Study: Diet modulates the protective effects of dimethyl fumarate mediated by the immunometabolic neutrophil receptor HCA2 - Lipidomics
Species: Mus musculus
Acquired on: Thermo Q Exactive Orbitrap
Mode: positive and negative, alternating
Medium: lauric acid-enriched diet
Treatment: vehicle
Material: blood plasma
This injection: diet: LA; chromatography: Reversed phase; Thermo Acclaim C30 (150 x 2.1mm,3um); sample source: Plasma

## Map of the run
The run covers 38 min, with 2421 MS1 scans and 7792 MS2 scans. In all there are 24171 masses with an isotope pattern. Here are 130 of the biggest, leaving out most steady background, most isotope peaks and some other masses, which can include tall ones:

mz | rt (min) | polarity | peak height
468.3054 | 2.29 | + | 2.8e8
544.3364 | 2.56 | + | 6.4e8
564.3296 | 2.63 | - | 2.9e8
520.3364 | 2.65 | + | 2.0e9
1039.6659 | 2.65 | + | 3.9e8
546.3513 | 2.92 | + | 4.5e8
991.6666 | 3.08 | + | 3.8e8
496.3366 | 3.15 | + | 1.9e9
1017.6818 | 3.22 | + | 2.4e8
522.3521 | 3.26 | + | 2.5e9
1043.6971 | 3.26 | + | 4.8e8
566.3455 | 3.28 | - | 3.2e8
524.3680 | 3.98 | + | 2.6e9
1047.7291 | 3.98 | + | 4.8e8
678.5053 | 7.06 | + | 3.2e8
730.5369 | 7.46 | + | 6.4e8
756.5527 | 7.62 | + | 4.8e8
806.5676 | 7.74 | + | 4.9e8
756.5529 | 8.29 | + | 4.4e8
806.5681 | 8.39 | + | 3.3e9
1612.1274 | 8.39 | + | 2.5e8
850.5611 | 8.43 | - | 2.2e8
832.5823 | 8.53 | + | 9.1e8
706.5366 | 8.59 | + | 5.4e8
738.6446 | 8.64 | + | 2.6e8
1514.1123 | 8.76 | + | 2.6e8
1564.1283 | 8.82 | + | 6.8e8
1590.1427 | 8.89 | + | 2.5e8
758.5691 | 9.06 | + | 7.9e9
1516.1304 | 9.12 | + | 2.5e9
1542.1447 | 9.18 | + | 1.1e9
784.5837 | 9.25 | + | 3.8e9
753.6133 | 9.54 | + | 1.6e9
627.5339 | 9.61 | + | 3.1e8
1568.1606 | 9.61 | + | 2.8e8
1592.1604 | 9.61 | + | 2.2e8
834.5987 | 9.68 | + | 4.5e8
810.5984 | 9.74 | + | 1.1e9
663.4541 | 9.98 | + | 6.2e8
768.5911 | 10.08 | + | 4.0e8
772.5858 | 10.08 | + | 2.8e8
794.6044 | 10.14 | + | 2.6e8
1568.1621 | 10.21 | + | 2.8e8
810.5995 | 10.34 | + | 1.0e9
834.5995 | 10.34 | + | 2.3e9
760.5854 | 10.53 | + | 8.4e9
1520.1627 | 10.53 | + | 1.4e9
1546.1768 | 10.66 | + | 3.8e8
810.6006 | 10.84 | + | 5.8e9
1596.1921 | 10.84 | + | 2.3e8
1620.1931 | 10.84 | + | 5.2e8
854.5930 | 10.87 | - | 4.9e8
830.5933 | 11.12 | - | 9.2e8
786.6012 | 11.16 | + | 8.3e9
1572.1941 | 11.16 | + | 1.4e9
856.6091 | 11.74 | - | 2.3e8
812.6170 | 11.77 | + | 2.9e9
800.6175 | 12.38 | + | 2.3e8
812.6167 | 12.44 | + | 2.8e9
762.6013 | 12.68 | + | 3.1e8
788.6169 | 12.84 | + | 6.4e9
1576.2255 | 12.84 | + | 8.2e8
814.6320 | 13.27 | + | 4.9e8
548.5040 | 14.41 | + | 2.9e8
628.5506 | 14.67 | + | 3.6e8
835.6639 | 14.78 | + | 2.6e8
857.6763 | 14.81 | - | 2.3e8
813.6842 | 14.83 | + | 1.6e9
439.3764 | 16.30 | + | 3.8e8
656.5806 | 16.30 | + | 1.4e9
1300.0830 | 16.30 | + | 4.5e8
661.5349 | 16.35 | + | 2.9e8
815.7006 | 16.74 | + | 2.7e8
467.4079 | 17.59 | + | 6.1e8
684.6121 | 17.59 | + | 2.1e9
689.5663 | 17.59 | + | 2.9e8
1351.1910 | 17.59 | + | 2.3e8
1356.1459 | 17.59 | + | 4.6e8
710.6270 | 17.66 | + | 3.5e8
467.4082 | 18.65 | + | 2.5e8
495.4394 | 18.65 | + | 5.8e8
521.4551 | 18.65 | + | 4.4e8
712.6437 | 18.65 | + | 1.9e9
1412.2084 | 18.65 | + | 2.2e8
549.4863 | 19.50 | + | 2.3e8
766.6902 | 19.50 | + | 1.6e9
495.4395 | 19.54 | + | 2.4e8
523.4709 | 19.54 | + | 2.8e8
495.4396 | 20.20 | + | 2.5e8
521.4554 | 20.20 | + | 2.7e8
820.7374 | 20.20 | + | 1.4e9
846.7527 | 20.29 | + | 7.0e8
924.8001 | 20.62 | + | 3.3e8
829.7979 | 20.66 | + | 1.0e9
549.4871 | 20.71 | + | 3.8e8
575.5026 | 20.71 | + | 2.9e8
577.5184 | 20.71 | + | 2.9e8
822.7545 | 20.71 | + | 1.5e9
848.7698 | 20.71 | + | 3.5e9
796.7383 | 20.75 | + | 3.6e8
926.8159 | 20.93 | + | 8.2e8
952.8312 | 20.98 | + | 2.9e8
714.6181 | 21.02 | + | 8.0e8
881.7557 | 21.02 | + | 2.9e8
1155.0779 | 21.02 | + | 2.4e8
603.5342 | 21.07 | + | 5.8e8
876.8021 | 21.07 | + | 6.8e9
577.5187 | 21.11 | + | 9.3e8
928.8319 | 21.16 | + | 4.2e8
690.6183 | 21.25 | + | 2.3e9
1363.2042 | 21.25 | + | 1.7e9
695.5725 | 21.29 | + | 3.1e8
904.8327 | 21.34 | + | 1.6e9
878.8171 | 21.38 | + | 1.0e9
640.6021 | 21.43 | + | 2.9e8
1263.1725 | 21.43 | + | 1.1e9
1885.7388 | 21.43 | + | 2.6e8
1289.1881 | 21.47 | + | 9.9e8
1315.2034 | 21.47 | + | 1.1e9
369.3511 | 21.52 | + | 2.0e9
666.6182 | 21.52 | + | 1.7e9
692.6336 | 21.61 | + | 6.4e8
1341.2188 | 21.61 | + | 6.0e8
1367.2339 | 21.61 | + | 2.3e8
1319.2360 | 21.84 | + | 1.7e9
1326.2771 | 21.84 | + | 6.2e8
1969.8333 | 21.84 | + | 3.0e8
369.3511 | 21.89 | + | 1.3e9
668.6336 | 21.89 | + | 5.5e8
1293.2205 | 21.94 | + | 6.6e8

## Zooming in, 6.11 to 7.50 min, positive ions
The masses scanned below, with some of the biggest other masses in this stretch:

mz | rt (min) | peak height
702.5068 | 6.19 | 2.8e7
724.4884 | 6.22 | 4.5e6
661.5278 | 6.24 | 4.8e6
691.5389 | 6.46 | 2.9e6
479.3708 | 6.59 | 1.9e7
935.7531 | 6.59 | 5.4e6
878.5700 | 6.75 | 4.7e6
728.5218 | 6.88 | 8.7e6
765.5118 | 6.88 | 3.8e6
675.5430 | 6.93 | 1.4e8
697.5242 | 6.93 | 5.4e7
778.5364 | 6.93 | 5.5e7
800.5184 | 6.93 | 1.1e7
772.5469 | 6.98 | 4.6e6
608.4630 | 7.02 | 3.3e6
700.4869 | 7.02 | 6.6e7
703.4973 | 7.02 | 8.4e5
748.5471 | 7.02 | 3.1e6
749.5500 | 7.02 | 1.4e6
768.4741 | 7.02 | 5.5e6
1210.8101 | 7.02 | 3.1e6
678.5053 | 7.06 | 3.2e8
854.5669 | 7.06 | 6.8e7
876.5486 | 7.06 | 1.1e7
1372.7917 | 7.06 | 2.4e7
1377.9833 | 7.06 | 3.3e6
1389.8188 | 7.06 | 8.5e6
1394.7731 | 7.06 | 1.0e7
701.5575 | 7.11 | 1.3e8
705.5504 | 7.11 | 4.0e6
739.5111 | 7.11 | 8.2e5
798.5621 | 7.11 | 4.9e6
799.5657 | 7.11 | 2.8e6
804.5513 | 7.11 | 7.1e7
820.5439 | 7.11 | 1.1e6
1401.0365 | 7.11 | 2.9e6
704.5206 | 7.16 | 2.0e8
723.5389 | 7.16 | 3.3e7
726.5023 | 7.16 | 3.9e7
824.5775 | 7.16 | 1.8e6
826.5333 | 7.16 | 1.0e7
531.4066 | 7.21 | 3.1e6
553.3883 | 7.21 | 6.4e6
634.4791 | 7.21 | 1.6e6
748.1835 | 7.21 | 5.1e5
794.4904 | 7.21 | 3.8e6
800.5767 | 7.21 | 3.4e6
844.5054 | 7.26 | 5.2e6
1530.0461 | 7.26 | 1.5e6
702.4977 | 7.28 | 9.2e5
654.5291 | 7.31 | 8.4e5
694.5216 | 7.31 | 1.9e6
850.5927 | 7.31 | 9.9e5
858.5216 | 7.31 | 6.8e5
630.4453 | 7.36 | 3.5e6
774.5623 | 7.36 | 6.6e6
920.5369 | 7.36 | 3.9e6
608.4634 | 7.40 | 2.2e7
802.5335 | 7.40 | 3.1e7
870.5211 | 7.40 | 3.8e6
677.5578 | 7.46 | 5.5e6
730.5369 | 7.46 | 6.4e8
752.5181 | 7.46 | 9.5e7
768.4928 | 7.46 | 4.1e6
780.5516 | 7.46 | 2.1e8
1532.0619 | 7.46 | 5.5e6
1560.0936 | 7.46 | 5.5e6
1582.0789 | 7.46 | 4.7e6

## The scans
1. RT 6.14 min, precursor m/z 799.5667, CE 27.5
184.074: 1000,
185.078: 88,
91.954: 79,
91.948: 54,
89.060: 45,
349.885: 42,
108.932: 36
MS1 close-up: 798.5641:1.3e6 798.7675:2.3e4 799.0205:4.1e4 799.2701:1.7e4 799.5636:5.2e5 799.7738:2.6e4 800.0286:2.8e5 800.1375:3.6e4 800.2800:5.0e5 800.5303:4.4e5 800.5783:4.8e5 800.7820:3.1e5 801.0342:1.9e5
Probably PC 36:4;O, C44H80NO9P, as [M+H]+. The selected precursor is its M+1 isotope peak.

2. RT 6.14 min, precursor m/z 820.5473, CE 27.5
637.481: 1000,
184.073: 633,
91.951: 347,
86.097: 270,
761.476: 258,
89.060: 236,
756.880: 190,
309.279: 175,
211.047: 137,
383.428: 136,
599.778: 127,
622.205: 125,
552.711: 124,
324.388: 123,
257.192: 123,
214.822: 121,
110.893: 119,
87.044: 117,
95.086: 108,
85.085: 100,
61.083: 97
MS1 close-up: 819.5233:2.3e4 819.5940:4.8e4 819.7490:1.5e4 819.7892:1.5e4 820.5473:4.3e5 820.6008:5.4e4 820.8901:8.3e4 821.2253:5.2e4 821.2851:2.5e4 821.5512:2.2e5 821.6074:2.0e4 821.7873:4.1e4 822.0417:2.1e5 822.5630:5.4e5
Probably PC 36:4;O, C44H80NO9P, as [M+Na]+. This ion alone may not settle the call.
Peak formulas, by exact mass: 86.097 = C5H12N+ | 87.044 = C4H7O2+ | 95.086 = C7H11+ | 257.192 = C18H25O+ | 383.428 = C26H55O+ | 761.476 = C41H71NaO9P+ (C3H9N lost)

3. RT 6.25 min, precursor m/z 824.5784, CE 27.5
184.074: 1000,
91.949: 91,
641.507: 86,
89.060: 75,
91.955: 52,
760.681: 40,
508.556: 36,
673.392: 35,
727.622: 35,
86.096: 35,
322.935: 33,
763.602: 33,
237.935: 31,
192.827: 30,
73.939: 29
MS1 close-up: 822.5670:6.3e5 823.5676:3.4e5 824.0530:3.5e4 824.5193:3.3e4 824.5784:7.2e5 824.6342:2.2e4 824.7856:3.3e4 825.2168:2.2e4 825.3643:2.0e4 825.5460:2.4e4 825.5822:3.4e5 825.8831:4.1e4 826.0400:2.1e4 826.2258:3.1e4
Probably PC 38:5;O, C46H82NO9P, as [M+H]+. This scan alone may not settle the call.
Peak formulas, by exact mass: 184.074 = C5H15NO4P+

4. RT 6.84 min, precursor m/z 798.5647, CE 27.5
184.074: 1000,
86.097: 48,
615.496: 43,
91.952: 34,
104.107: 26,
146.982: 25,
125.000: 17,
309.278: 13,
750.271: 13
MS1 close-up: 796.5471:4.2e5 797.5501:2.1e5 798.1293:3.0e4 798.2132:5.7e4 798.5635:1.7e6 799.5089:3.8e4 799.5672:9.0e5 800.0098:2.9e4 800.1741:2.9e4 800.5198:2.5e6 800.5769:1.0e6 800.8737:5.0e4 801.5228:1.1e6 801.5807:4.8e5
This mass peaks at the same time as that of scan 2, and the two masses fit one molecule, C44H80NO9P, as [M+Na]+ there and [M+H]+ here. [M+H]+ of PC 36:4;O, C44H80NO9P.
Peak formulas, by exact mass: 86.097 = C5H12N+ | 184.074 = C5H15NO4P+

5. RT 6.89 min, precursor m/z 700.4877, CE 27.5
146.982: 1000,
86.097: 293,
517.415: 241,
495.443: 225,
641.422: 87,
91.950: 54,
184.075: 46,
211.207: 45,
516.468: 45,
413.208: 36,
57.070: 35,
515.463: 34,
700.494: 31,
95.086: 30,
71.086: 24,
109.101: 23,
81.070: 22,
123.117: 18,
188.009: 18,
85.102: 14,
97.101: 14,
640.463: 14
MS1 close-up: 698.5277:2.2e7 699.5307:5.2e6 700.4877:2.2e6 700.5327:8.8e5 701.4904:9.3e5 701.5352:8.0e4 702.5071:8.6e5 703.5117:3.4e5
[M+Na]+ of PC 28:0, C36H72NO8P.
Peak formulas, by exact mass: 86.097 = C5H12N+ | 146.982 = C2H5NaO4P+ | 211.207 = C14H27O+ | 641.422 = C33H63NaO8P+ (C3H9N lost) | 700.494 = C36H72NNaO8P+ (precursor)

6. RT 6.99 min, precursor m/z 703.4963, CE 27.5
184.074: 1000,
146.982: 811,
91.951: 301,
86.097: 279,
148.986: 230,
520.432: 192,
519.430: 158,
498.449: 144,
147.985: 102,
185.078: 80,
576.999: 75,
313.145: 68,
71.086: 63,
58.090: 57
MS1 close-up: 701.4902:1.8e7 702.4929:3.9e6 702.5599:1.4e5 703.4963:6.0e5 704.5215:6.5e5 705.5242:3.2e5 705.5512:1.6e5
Low-mass fragments fit 86.097 C5H12N+, 71.086 C5H11+.

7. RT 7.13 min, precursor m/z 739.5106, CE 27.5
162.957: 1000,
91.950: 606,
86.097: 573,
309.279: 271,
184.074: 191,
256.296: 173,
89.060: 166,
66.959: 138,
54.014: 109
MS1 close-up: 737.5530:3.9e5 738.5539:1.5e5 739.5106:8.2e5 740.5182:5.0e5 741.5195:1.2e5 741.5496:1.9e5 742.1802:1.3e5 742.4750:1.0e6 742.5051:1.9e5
Low-mass fragments fit 89.060 C4H9O2+, 86.097 C5H12N+. Often a marker: 89.060 (polyethylene glycol unit); isomers are possible.

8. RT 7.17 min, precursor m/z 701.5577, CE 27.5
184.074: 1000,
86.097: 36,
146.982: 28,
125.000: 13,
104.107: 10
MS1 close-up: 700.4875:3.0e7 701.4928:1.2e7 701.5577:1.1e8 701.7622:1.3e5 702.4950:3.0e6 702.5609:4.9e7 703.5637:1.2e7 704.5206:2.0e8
C39H78N2O6P+; most likely C39H77N2O6P as [M+H]+. No structure assigned. Class: Sphingolipids.
Peak formulas, by exact mass: 184.074 = C5H15NO4P+

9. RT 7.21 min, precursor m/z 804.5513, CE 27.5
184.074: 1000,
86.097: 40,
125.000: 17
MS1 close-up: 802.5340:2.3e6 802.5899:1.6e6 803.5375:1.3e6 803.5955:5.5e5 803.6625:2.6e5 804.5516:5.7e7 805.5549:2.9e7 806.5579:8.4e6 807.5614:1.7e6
[M+H]+ of PC 38:7, C46H78NO8P.
Peak formulas, by exact mass: 184.074 = C5H15NO4P+

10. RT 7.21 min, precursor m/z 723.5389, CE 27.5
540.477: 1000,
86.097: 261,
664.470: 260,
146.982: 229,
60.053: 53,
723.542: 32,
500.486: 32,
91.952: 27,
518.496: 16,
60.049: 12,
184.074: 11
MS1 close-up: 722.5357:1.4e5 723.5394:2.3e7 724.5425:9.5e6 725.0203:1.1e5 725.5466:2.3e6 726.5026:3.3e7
Elutes with scan 8, and together they fit one molecule, C39H77N2O6P, as [M+H]+ there and [M+Na]+ here. [M+Na]+ of SM 34:2;O2, C39H77N2O6P.
Peak formulas, by exact mass: 86.097 = C5H12N+ | 146.982 = C2H5NaO4P+ | 664.470 = C36H68NNaO6P+ (C3H9N lost) | 723.542 = C39H77N2NaO6P+ (precursor)

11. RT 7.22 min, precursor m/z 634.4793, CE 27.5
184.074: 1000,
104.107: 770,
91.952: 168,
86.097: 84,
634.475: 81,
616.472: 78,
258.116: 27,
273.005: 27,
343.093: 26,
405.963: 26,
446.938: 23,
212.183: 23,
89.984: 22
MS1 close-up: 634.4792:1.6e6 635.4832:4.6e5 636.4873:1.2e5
C34H69NO7P+; most likely C34H68NO7P as [M+H]+. No structure assigned. Class: Glycerophospholipids.
Peak formulas, by exact mass: 86.097 = C5H12N+ | 104.107 = C5H14NO+ | 184.074 = C5H15NO4P+ | 616.472 = C34H67NO6P+ (H2O lost) | 634.475 = C34H69NO7P+ (precursor)

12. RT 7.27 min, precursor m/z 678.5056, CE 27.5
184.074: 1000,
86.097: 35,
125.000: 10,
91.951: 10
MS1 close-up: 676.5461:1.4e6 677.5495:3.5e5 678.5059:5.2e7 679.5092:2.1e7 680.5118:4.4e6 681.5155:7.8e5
This mass peaks at the same time as that of scan 5, and together they fit one molecule, C36H72NO8P, as [M+Na]+ there and [M+H]+ here. So this ion is probably C36H73NO8P+.
Peak formulas, by exact mass: 184.074 = C5H15NO4P+

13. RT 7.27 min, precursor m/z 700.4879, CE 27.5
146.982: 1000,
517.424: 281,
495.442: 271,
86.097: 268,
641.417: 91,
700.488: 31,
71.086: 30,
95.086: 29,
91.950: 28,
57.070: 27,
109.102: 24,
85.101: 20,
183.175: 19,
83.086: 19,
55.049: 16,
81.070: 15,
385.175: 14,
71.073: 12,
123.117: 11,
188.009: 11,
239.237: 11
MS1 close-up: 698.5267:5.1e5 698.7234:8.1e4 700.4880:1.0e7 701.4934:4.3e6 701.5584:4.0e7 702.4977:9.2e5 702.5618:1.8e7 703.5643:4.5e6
[M+Na]+ of PC 28:0, C36H72NO8P; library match, given at the level the spectrum supports. Only the total of carbons and double bonds is known.
Peak formulas, by exact mass: 57.070 = C4H9+ | 71.086 = C5H11+ | 81.070 = C6H9+ | 83.086 = C6H11+ | 85.101 = C6H13+ | 86.097 = C5H12N+ | 95.086 = C7H11+ | 109.102 = C8H13+ | 123.117 = C9H15+ | 146.982 = C2H5NaO4P+ | 700.488 = C36H72NNaO8P+ (precursor)

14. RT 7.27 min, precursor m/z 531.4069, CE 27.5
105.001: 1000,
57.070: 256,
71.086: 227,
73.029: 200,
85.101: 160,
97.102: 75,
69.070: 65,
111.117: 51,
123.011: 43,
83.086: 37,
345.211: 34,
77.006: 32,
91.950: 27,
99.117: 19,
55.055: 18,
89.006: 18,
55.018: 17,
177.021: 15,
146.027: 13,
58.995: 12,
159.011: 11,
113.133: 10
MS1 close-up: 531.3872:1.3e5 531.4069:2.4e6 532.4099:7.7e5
[M+H]+ of C30H58O5S; probably CCCCCCCCCCCCOC(=O)CCSCCC(=O)OCCCCCCC(O)CCCCC or a near isomer. Class: Carboxylic acids and derivatives.
Peak formulas, by exact mass: 57.070 = C4H9+ | 69.070 = C5H9+ | 71.086 = C5H11+ | 73.029 = C3H5O2+ | 85.101 = C6H13+ | 97.102 = C7H13+ | 105.001 = C3H5O2S+ | 111.117 = C8H15+ | 123.011 = C3H7O3S+

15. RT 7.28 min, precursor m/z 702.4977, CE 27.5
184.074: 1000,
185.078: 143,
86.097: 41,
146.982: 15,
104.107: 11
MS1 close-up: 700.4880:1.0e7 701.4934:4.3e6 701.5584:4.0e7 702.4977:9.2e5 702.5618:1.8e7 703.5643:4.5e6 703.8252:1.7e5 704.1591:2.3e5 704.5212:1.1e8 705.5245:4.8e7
C38H73NO8P+; most likely C38H72NO8P as [M+H]+. No structure assigned.
Peak formulas, by exact mass: 86.097 = C5H12N+ | 184.074 = C5H15NO4P+

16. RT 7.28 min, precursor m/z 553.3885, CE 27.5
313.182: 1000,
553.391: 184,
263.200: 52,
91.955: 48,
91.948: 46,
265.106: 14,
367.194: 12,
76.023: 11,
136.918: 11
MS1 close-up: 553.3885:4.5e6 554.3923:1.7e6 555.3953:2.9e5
Comes out with scan 14, and the two masses fit one molecule, C30H58O5S, as [M+H]+ there and [M+Na]+ here. [M+Na]+ of C30H58O5S; probably CCCCCCCCCCCCOC(=O)CCSCCC(=O)OCCCCCCC(O)CCCCC or a near isomer. Class: Carboxylic acids and derivatives. This ion alone may not settle the call.

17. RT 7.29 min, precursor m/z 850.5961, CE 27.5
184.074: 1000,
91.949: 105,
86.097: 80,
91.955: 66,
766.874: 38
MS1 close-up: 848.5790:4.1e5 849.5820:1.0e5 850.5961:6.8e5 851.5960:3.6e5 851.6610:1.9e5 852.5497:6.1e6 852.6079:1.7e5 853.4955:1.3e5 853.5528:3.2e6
C48H85NO9P+; most likely C48H84NO9P as [M+H]+. No structure assigned. This scan alone may not settle the call.
Peak formulas, by exact mass: 86.097 = C5H12N+ | 184.074 = C5H15NO4P+

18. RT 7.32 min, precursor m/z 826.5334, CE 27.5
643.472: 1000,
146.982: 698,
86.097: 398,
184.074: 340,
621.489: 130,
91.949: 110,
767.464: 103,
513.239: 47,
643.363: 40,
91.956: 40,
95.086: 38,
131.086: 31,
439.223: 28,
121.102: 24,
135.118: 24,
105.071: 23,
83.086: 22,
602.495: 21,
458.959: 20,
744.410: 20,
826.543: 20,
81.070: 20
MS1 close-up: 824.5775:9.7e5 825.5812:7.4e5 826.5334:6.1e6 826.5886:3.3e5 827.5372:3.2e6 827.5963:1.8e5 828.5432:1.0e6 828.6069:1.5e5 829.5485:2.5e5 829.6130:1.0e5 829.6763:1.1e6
Comes out with scan 9, and together they fit one molecule, C46H78NO8P, as [M+H]+ there and [M+Na]+ here. So this ion is probably C46H78NNaO8P+.
Peak formulas, by exact mass: 86.097 = C5H12N+ | 146.982 = C2H5NaO4P+ | 513.239 = C27H39NaO6P+ | 767.464 = C43H69NaO8P+ (C3H9N lost) | 826.543 = C46H78NNaO8P+ (precursor)

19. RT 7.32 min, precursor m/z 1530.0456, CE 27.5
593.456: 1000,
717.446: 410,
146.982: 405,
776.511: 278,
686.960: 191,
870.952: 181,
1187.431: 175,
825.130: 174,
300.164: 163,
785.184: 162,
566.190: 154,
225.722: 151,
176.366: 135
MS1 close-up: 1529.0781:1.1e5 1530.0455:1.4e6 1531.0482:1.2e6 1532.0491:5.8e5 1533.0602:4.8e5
The ion is C84H152N2NaO16P2+. This ion alone may not settle the call. Some main peaks are unassigned, so the spectrum may be mixed.

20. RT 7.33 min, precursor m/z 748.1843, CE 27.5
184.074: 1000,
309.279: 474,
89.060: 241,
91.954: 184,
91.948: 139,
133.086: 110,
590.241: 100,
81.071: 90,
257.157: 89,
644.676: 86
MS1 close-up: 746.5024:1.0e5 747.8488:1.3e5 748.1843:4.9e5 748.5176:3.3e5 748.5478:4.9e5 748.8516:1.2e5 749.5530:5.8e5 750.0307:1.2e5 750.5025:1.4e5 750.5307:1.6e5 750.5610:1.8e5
Low-mass fragments fit 89.060 C4H9O2+, 81.071 C6H9+. Often a marker: 89.060 (polyethylene glycol unit); isomers are possible. The spectrum may be mixed.

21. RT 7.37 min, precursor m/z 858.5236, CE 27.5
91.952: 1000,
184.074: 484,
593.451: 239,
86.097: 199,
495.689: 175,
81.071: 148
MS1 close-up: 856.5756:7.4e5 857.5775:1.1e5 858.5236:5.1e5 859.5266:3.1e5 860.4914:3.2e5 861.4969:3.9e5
Low-mass fragments fit 86.097 C5H12N+, 81.071 C6H9+.

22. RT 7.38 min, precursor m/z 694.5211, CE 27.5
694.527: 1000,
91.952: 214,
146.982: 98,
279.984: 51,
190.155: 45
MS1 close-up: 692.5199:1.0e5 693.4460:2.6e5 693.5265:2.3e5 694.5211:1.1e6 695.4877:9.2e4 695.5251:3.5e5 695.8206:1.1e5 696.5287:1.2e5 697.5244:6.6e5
Likely inorganic or metal-containing ion.

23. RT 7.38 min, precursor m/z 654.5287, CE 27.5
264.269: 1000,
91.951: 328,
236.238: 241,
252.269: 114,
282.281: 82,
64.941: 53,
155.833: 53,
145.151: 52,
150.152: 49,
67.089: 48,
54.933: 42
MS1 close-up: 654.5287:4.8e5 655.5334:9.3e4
Ion formula probably C38H72NO7+.
Peak formulas, by exact mass: 236.238 = C16H30N+ | 252.269 = C17H34N+ | 264.269 = C18H34N+ | 282.281 = C18H36NO+

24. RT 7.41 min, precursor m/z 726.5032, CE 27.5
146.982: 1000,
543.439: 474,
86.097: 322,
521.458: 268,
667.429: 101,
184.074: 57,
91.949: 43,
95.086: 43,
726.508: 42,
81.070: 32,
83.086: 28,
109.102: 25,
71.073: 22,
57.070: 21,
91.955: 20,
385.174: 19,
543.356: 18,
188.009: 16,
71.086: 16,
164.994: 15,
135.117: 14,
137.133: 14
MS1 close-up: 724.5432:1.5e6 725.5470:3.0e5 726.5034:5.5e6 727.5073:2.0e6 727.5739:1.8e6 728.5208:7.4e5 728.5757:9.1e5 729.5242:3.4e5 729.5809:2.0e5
[M+Na]+ of PC 30:1, C38H74NO8P.
Peak formulas, by exact mass: 86.097 = C5H12N+ | 95.086 = C7H11+ | 146.982 = C2H5NaO4P+ | 667.429 = C35H65NaO8P+ (C3H9N lost) | 726.508 = C38H74NNaO8P+ (precursor)

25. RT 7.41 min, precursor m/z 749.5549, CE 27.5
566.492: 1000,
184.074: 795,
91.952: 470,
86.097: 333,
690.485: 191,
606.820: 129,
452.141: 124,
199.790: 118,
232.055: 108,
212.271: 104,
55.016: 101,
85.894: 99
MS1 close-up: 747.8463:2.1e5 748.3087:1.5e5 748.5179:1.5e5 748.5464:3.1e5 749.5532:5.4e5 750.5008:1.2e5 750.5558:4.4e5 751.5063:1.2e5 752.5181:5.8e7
[M+Na]+ of SM 36:3;O2, C41H79N2O6P.
Peak formulas, by exact mass: 55.016 = CH4NaO+ | 86.097 = C5H12N+ | 690.485 = C38H70NNaO6P+ (C3H9N lost)

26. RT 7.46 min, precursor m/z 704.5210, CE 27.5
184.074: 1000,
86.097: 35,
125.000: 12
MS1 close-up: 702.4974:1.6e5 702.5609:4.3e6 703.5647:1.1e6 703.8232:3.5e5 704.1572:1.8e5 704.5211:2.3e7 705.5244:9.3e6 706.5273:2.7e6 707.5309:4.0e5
Comes out with scan 24, and the two masses fit one molecule, C38H74NO8P, as [M+Na]+ there and [M+H]+ here. [M+H]+ of PC 30:1, C38H74NO8P.
Peak formulas, by exact mass: 184.074 = C5H15NO4P+

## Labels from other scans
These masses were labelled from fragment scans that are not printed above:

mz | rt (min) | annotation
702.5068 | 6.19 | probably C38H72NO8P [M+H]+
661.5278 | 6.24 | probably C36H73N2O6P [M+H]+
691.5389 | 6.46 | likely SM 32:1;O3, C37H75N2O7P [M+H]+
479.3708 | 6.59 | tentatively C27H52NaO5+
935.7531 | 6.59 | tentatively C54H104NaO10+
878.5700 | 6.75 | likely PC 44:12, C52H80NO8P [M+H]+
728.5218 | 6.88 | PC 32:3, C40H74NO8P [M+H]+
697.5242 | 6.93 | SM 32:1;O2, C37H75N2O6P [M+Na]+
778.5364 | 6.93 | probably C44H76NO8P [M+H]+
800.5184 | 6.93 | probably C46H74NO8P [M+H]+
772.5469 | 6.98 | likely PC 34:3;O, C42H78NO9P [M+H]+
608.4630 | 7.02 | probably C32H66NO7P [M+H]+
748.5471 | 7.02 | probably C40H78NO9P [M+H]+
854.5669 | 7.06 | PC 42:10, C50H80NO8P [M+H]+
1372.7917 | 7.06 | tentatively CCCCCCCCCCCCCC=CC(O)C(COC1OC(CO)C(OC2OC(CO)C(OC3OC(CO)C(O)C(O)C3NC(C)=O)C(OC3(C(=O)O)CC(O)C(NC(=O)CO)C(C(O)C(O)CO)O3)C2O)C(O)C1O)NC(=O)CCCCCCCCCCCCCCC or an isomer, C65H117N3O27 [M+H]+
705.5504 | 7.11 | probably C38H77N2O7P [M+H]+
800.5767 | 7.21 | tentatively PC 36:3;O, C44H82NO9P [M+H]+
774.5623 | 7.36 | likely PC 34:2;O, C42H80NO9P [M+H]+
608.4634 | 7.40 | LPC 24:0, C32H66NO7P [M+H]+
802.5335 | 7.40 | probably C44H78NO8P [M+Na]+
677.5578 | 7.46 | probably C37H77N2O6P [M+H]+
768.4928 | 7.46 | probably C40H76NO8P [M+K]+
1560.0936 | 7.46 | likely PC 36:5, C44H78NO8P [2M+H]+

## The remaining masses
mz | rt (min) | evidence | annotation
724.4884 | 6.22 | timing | probably [M+Na]+ of the molecule that gives 702.5068 (C38H72NO8P)
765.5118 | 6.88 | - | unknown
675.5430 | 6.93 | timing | probably [M+H]+ of the molecule that gives 697.5242 (SM 32:1;O2)
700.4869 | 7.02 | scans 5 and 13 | PC 28:0, C36H72NO8P [M+Na]+
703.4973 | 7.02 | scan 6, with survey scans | probably an isotope peak of 700.4869
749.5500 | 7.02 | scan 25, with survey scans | probably an isotope peak of 748.5471, and not the ion that its scan alone suggests
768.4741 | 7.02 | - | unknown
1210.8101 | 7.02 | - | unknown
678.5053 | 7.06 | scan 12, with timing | probably [M+H]+ of the molecule that gives 700.4869 (PC 28:0)
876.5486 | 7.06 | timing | probably [M+Na]+ of the molecule that gives 854.5669 (PC 42:10)
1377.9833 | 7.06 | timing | probably [2M+Na]+ of the molecule that gives 700.4869 (PC 28:0)
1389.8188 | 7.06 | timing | probably [M+NH4]+ of the molecule that gives 1372.7917 (C65H117N3O27)
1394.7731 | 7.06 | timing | probably [M+Na]+ of the molecule that gives 1372.7917 (C65H117N3O27)
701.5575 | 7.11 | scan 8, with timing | probably [M+H]+ of the molecule that gives 723.5389 (SM 34:2;O2)
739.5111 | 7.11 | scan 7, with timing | probably [M+K]+ of the molecule that gives 723.5389 (SM 34:2;O2)
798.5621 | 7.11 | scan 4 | PC 36:4;O, C44H80NO9P [M+H]+
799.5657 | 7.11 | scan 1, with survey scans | probably an isotope peak of 798.5621
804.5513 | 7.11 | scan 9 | PC 38:7, C46H78NO8P [M+H]+
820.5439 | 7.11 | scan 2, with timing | probably [M+Na]+ of the molecule that gives 798.5621 (PC 36:4;O)
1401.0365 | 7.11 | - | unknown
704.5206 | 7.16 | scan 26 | PC 30:1, C38H74NO8P [M+H]+
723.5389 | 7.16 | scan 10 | SM 34:2;O2, C39H77N2O6P [M+Na]+
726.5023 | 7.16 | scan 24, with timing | probably [M+Na]+ of the molecule that gives 704.5206 (PC 30:1)
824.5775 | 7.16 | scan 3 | likely PC 38:5;O, C46H82NO9P [M+H]+
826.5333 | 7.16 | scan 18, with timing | probably [M+Na]+ of the molecule that gives 804.5513 (PC 38:7)
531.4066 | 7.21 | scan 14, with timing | probably [M+H]+ of the molecule that gives 553.3883 (likely CCCCCCCCCCCCOC(=O)CCSCCC(=O)OCCCCCCC(O)CCCCC or an isomer), usually a lab contaminant
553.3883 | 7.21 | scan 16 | likely CCCCCCCCCCCCOC(=O)CCSCCC(=O)OCCCCCCC(O)CCCCC or an isomer, C30H58O5S [M+Na]+, usually a lab contaminant
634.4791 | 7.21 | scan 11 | probably C34H68NO7P [M+H]+
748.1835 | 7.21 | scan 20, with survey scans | probably an isotope peak of 747.8495
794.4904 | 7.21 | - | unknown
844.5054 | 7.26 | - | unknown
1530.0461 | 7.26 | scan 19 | probably C84H152N2NaO16P2+ (the spectrum may be mixed)
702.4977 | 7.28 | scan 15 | probably C38H72NO8P [M+H]+
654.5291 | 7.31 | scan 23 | tentatively C38H72NO7+
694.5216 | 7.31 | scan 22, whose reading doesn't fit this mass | unknown
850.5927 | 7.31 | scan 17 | probably C48H84NO9P [M+H]+
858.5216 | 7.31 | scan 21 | unknown
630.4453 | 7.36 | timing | probably [M+Na]+ of the molecule that gives 608.4634 (LPC 24:0)
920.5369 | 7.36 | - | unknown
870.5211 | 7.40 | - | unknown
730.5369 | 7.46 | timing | probably [M+H]+ of the molecule that gives 768.4928 (C40H76NO8P)
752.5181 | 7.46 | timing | probably [M+Na]+ of the molecule that gives 768.4928 (C40H76NO8P)
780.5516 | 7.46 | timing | probably [M+H]+ of the molecule that gives 1560.0936 (likely PC 36:5)
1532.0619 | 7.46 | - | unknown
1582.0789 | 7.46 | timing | probably [2M+Na]+ of the molecule that gives 1560.0936 (likely PC 36:5)

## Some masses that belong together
- At 6.19 min, 2 masses probably come from one molecule, C38H72NO8P: 702.5068 [M+H]+ and 724.4884 [M+Na]+.
- At 6.93 min, 2 masses probably come from one molecule, SM 32:1;O2 (C37H75N2O6P): 697.5242 [M+Na]+ and 675.5430 [M+H]+.
- At 7.02 min, 3 masses probably come from one molecule, PC 28:0 (C36H72NO8P): 700.4869 [M+Na]+, 678.5053 [M+H]+ and 1377.9833 [2M+Na]+.
- At 7.06 min, 2 masses probably come from one molecule, PC 42:10 (C50H80NO8P): 854.5669 [M+H]+ and 876.5486 [M+Na]+.
- At 7.06 min, 3 masses probably come from one molecule, tentatively CCCCCCCCCCCCCC=CC(O)C(COC1OC(CO)C(OC2OC(CO)C(OC3OC(CO)C(O)C(O)C3NC(C)=O)C(OC3(C(=O)O)CC(O)C(NC(=O)CO)C(C(O)C(O)CO)O3)C2O)C(O)C1O)NC(=O)CCCCCCCCCCCCCCC or an isomer (C65H117N3O27): 1372.7917 [M+H]+, 1394.7731 [M+Na]+ and 1389.8188 [M+NH4]+.
- At 7.11 min, 2 masses probably come from one molecule, PC 38:7 (C46H78NO8P): 804.5513 [M+H]+ and 826.5333 [M+Na]+.
- At 7.11 min, 2 masses probably come from one molecule, PC 36:4;O (C44H80NO9P): 798.5621 [M+H]+ and 820.5439 [M+Na]+.
- At 7.16 min, 2 masses probably come from one molecule, PC 30:1 (C38H74NO8P): 704.5206 [M+H]+ and 726.5023 [M+Na]+.
- At 7.16 min, 3 masses probably come from one molecule, SM 34:2;O2 (C39H77N2O6P): 723.5389 [M+Na]+, 701.5575 [M+H]+ and 739.5111 [M+K]+.
- At 7.21 min, 2 masses probably come from one molecule, likely CCCCCCCCCCCCOC(=O)CCSCCC(=O)OCCCCCCC(O)CCCCC or an isomer (C30H58O5S), usually a lab contaminant: 553.3883 [M+Na]+ and 531.4066 [M+H]+.
- At 7.40 min, 2 masses probably come from one molecule, LPC 24:0 (C32H66NO7P): 608.4634 [M+H]+ and 630.4453 [M+Na]+.
- At 7.46 min, 3 masses probably come from one molecule, likely PC 36:5 (C44H78NO8P): 1560.0936 [2M+H]+, 780.5516 [M+H]+ and 1582.0789 [2M+Na]+.
- At 7.46 min, 3 masses probably come from one molecule, C40H76NO8P: 768.4928 [M+K]+, 730.5369 [M+H]+ and 752.5181 [M+Na]+.